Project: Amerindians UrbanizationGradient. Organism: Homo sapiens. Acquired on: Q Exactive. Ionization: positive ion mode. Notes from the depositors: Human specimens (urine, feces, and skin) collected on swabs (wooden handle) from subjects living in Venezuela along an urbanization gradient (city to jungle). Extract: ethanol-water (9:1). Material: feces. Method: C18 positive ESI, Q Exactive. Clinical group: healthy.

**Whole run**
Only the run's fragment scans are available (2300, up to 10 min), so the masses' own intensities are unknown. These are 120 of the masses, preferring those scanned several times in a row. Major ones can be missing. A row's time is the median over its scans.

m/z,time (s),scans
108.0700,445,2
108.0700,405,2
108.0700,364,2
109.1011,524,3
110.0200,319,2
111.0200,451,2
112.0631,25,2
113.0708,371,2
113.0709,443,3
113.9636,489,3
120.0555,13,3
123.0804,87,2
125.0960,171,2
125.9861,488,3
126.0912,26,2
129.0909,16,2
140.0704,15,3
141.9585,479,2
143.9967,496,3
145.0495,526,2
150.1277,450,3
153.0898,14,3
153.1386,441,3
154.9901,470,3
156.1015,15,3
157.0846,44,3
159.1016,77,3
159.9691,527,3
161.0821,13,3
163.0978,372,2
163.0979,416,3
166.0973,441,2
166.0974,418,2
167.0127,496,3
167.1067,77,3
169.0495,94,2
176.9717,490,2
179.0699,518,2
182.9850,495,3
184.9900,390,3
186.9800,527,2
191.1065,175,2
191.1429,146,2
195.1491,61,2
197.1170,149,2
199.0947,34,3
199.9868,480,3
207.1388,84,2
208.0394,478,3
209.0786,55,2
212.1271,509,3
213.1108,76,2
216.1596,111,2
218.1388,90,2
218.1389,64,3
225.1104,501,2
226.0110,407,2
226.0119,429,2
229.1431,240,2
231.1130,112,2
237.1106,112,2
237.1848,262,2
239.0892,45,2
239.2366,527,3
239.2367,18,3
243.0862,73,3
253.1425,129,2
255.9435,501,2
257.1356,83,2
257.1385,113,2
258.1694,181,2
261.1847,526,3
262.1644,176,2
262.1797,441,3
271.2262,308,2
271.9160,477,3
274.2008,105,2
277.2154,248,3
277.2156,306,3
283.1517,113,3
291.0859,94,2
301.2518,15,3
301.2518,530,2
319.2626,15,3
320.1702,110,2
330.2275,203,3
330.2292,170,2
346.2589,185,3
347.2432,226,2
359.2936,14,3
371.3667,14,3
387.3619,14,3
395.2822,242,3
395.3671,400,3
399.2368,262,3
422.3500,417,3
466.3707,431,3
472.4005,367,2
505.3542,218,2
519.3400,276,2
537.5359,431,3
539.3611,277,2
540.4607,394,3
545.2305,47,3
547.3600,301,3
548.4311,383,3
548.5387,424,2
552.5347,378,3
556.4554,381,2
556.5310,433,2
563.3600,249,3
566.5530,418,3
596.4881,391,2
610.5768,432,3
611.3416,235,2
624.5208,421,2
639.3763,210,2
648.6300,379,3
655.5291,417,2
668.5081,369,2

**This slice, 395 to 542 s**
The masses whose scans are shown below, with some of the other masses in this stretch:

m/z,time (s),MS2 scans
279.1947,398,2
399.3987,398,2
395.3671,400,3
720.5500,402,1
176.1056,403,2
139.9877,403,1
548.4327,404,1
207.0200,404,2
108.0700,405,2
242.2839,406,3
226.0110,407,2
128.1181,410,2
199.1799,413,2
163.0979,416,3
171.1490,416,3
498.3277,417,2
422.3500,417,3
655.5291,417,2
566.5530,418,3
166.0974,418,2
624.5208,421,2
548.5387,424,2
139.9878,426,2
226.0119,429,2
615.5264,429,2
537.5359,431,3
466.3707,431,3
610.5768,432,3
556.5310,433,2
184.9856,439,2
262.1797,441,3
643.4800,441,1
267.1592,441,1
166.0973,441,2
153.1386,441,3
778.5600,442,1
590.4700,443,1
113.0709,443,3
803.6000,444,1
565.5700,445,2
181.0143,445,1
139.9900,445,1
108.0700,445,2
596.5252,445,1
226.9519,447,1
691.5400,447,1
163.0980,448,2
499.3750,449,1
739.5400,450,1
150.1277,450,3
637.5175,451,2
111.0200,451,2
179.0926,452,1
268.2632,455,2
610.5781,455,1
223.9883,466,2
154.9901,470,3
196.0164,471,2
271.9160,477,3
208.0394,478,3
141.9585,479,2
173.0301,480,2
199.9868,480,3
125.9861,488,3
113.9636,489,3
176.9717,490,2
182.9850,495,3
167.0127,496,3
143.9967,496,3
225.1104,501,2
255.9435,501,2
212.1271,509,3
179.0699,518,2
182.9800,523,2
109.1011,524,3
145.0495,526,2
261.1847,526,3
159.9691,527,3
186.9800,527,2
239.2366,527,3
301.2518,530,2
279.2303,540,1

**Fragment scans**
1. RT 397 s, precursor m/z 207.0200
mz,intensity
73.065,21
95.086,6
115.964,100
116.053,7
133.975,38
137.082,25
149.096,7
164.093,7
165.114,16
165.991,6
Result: Unknown.

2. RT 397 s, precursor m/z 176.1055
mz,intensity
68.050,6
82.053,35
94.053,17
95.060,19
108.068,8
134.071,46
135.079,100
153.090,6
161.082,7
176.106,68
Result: Ion formula probably C9H15NNaO+. Another ion of the same compound would help confirm this.

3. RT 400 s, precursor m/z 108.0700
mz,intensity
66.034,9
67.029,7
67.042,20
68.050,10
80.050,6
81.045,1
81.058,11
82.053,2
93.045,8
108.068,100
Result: Small ions: 93.045 C5H5N2+, 81.045 C4H5N2+, 80.050 C5H6N+, 68.050 C4H6N+, 67.029 C3H3N2+, 66.034 C4H4N+.

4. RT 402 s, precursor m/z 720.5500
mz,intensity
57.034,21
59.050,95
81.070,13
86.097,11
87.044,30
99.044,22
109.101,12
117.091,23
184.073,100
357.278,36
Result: Level 3: PC 31:0 | C39H78NO8P | [M+H]+. Only the total of carbons and double bonds is known.
Annotated peaks:
357.278 C24H37O2+
184.073 C5H15NO4P+
117.091 C6H13O2+
109.101 C8H13+
99.044 C5H7O2+
87.044 C4H7O2+
86.097 C5H12N+
81.070 C6H9+
59.050 C3H7O+
57.034 C3H5O+

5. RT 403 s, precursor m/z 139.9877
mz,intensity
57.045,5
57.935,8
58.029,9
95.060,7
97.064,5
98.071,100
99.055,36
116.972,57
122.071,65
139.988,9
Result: Reads as inorganic or metal-containing ion. A better scan would help confirm this. (p = 0.78)

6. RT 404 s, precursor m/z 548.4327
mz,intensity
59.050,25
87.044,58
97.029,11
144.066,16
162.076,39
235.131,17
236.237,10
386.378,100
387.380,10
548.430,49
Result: Ion formula probably C33H58NO5+. (p = 0.78).
Annotated peaks:
548.430 precursor
386.378 C27H48N+
236.237 C16H30N+
162.076 C6H12NO4+
144.066 C6H10NO3+
97.029 C5H5O2+
87.044 C4H7O2+
59.050 C3H7O+

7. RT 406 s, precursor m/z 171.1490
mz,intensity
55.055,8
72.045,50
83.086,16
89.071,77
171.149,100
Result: C9H19N2O+; most likely C9H18N2O as [M+H]+. No structure assigned. (p = 0.90).
Annotated peaks:
171.149 precursor
89.071 C3H9N2O+
83.086 C6H11+
72.045 C3H6NO+
55.055 C4H7+
Chance of each structure for C9H18N2O [M+H]+:
3-Cyclohexyl-1,1-dimethylurea, CN(C)C(=O)NC1CCCCC1 (28%)
other (72%)

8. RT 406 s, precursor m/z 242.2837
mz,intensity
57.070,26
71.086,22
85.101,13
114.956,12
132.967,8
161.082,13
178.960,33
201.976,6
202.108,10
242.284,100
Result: Composition C16H36N+; not identified further. May be an in-source fragment.

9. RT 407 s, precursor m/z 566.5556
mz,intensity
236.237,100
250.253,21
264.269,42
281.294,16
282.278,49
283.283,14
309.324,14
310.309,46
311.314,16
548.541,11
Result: No annotation.

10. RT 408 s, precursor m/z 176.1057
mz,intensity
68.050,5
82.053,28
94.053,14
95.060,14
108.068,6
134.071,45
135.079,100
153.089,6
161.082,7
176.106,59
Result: Ion formula probably C9H15NNaO+. Another ion of the same compound would help confirm this.

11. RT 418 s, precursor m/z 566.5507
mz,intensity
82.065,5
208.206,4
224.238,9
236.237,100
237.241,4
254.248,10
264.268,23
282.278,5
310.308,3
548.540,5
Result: Likely the lipid Cer 36:1;O2 (C36H71NO3, [M+H]+). (p = 0.74).
Annotated peaks:
548.540 C36H70NO2+
282.278 C18H36NO+
264.268 C18H34N+
254.248 C16H32NO+
236.237 C16H30N+
224.238 C15H30N+
208.206 C14H26N+
82.065 C5H8N+

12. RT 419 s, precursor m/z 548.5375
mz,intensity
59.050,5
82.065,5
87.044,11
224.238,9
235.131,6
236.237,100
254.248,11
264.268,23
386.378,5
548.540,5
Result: A weak lead: Cer 36:1;O2, C36H71NO3, [M+H-H2O]+. (p = 0.64).
Annotated peaks:
548.540 precursor
264.268 C18H34N+
254.248 C16H32NO+
236.237 C16H30N+
224.238 C15H30N+
87.044 C4H7O2+
82.065 C5H8N+
59.050 C3H7O+

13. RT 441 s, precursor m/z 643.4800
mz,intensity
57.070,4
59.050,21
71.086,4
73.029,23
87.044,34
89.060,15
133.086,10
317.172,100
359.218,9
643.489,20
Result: Ion formula probably C32H68NO11+. The selected precursor is its M+1 isotope peak.

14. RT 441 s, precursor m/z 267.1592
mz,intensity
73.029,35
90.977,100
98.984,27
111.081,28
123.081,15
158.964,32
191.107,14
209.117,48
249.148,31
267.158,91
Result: Ion formula probably C15H23O4+. May be an in-source fragment. (p = 0.63).
Annotated peaks:
267.158 precursor
249.148 C15H21O3+
209.117 C12H17O3+
191.107 C12H15O2+
111.081 C7H11O+
73.029 C3H5O2+

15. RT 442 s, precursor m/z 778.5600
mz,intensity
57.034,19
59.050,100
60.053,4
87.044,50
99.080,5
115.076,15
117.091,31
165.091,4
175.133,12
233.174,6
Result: Small ions: 117.091 C6H13O2+, 87.044 C4H7O2+, 59.050 C3H7O+, 57.034 C3H5O+.

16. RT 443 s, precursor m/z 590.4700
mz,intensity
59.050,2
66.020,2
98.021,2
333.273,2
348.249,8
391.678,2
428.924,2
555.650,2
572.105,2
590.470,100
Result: Small ions: 59.050 C3H7O+.

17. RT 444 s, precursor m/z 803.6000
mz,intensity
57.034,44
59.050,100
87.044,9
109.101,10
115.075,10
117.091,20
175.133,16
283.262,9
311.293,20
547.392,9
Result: C46H84NaO9+; most likely C46H84O9 as [M+Na]+. No structure assigned. Another ion of the same compound would help confirm this. (p = 0.87).
Annotated peaks:
311.293 C20H39O2+
283.262 C18H35O2+
175.133 C9H19O3+
117.091 C6H13O2+
115.075 C6H11O2+
109.101 C8H13+
87.044 C4H7O2+
59.050 C3H7O+
57.034 C3H5O+

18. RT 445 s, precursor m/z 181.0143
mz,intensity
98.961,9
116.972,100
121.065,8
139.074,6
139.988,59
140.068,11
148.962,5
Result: Reads as inorganic or metal-containing ion. (p = 0.80)

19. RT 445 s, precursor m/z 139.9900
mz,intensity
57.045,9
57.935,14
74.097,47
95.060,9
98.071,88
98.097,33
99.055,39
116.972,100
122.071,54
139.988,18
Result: Unknown.

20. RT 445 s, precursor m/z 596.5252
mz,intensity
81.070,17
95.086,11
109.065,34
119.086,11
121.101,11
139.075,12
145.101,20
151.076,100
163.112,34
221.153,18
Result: Ion formula probably C36H70NO5+. A better scan would help confirm this. (p = 0.80).
Annotated peaks:
221.153 C14H21O2+
163.112 C11H15O+
151.076 C9H11O2+
145.101 C11H13+
139.075 C8H11O2+
119.086 C9H11+
109.065 C7H9O+
95.086 C7H11+
81.070 C6H9+

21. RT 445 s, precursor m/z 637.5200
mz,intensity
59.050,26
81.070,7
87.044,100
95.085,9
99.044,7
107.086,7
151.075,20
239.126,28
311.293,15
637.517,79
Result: Ion formula probably C42H69O4+. Another ion of the same compound would help confirm this. (p = 0.59).
Annotated peaks:
637.517 precursor
311.293 C20H39O2+
151.075 C9H11O2+
107.086 C8H11+
99.044 C5H7O2+
95.085 C7H11+
87.044 C4H7O2+
81.070 C6H9+
59.050 C3H7O+

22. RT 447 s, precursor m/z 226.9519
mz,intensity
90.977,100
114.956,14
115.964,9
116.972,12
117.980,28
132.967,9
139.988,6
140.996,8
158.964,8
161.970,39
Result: Reads as salt cluster ion. (p = 0.80)

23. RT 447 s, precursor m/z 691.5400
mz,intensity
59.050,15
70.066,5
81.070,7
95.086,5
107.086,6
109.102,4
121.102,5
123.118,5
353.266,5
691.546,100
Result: Candidate ion formulas, none certain: C37H76N2O7P+, score 0.11. Small ions: 123.118 C9H15+, 109.102 C8H13+, 107.086 C8H11+, 95.086 C7H11+, 81.070 C6H9+, 70.066 C4H8N+, 59.050 C3H7O+. Often a marker: 70.066 (proline immonium); isomers are possible.

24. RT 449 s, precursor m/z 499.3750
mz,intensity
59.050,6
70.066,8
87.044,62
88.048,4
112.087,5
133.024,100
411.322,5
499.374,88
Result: Small ions: 87.044 C4H7O2+, 70.066 C4H8N+, 59.050 C3H7O+.

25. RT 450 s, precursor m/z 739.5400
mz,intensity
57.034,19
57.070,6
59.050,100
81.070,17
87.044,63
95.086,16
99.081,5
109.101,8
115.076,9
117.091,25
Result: Small ions: 115.076 C6H11O2+, 109.101 C8H13+, 95.086 C7H11+, 87.044 C4H7O2+, 81.070 C6H9+, 59.050 C3H7O+, 57.070 C4H9+, 57.034 C3H5O+.

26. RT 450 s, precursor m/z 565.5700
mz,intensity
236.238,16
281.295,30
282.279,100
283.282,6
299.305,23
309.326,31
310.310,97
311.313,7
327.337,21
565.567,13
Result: [M+H]+ of C36H72N2O2; probably N-[2-(hexadecanoylamino)ethyl]octadecanamide, CCCCCCCCCCCCCCCCCC(=O)NCCNC(=O)CCCCCCCCCCCCCCC or a near isomer. (p = 0.73). Class: Fatty Acyls.
Annotated peaks:
565.567 precursor
327.337 C20H43N2O+
310.310 C20H40NO+
309.326 C20H41N2+
299.305 C18H39N2O+
282.279 C18H36NO+
281.295 C18H37N2+
236.238 C16H30N+

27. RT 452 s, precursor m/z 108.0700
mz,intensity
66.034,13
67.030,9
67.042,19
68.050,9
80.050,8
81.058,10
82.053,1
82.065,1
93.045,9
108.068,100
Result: Small ions: 93.045 C5H5N2+, 80.050 C5H6N+, 68.050 C4H6N+, 67.030 C3H3N2+, 66.034 C4H4N+.

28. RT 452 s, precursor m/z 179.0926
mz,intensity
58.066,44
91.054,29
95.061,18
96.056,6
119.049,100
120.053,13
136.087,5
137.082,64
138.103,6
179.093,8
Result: Composition C8H11N4O+; not identified further. (p = 0.99).
Annotated peaks:
179.093 precursor
137.082 C6H9N4+
136.087 C7H10N3+
96.056 C4H6N3+
95.061 C5H7N2+
58.066 C3H8N+

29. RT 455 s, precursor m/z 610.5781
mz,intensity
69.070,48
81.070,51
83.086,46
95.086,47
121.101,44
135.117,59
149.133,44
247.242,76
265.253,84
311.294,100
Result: Tentatively 2-[(Z)-octadec-9-enoyl]oxyethyl octadecanoate, CCCCCCCCC=CCCCCCCCC(=O)OCCOC(=O)CCCCCCCCCCCCCCCCC or a related isomer (C38H72O4, [M+NH4]+). (p = 0.51). Class: Fatty Acyls.
Annotated peaks:
311.294 C20H39O2+
265.253 C18H33O+
247.242 C18H31+
149.133 C11H17+
135.117 C10H15+
95.086 C7H11+
83.086 C6H11+
81.070 C6H9+
69.070 C5H9+

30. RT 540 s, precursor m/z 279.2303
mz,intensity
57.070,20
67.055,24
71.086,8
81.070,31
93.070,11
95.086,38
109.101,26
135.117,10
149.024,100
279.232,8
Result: Composition C18H31O2+; not identified further. (p = 1.00). Class: Fatty Acyls.
Annotated peaks:
279.232 precursor
135.117 C10H15+
109.101 C8H13+
95.086 C7H11+
93.070 C7H9+
81.070 C6H9+
71.086 C5H11+
67.055 C5H7+
57.070 C4H9+

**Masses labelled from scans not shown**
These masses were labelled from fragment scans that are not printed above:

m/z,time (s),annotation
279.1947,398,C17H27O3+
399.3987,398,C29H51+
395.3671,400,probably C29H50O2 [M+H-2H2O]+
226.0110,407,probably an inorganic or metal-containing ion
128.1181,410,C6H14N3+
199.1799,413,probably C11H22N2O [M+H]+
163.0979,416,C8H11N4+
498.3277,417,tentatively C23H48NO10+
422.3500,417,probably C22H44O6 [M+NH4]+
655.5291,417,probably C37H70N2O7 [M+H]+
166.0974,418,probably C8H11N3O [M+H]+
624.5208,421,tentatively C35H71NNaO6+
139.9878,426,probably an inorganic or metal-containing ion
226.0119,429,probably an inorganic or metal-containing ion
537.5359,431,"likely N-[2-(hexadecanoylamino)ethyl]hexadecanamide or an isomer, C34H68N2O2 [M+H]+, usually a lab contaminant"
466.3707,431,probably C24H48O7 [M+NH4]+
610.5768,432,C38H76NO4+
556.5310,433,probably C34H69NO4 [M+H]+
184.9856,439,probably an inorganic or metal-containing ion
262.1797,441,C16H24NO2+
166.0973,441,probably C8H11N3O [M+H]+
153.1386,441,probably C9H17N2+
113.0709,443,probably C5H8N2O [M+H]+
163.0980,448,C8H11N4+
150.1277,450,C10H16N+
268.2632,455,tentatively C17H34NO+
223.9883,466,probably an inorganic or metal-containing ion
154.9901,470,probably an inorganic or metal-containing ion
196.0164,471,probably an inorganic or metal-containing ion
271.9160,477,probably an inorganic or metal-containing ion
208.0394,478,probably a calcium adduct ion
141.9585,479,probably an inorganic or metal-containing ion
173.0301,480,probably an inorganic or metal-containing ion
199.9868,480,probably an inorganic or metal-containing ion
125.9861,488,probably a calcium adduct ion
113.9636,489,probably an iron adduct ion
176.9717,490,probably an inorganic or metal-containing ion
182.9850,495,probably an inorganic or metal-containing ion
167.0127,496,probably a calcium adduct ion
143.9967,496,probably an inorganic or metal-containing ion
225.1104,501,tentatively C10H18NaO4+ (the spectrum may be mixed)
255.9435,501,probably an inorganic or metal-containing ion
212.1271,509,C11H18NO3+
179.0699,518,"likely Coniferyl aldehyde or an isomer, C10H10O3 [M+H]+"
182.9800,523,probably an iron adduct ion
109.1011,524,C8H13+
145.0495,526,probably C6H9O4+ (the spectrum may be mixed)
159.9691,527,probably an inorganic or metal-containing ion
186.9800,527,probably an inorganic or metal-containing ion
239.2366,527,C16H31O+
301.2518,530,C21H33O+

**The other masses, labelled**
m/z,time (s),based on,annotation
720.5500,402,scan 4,"PC 31:0, C39H78NO8P [M+H]+"
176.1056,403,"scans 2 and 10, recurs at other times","tentatively C9H15NNaO+ (perhaps background, or a peak's tail)"
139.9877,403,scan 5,probably an inorganic or metal-containing ion
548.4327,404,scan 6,tentatively C33H58NO5+
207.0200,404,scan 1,unassigned
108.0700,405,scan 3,unassigned
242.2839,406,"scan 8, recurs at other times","probably C16H36N+ (perhaps background, or a peak's tail)"
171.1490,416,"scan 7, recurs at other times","probably C9H18N2O [M+H]+ (perhaps background, or a peak's tail)"
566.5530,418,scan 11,"likely Cer 36:1;O2, C36H71NO3 [M+H]+"
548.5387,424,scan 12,"tentatively Cer 36:1;O2, C36H71NO3 [M+H-H2O]+"
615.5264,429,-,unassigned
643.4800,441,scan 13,perhaps an isotope peak of C32H68NO11+
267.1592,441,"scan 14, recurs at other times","tentatively C15H23O4+ (perhaps background, or a peak's tail)"
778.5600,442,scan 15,unassigned
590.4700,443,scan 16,unassigned
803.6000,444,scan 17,probably C46H84O9 [M+Na]+
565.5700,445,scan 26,"likely N-[2-(hexadecanoylamino)ethyl]octadecanamide or an isomer, C36H72N2O2 [M+H]+, usually a lab contaminant"
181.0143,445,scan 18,probably an inorganic or metal-containing ion
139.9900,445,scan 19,unassigned
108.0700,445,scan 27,unassigned
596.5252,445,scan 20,tentatively C36H70NO5+
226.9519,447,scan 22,probably a salt cluster ion
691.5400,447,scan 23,unassigned
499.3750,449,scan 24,unassigned
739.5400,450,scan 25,unassigned
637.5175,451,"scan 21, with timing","tentatively C42H69O4+, though it may just be [M+2Na-H]+ of the molecule that gives 610.5781 (C38H72O4), usually a lab contaminant"
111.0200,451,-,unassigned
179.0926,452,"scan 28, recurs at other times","C8H11N4O+ (perhaps background, or a peak's tail)"
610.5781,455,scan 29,"tentatively 2-[(Z)-octadec-9-enoyl]oxyethyl octadecanoate or an isomer, C38H72O4 [M+NH4]+, usually a lab contaminant"
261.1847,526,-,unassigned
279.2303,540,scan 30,C18H31O2+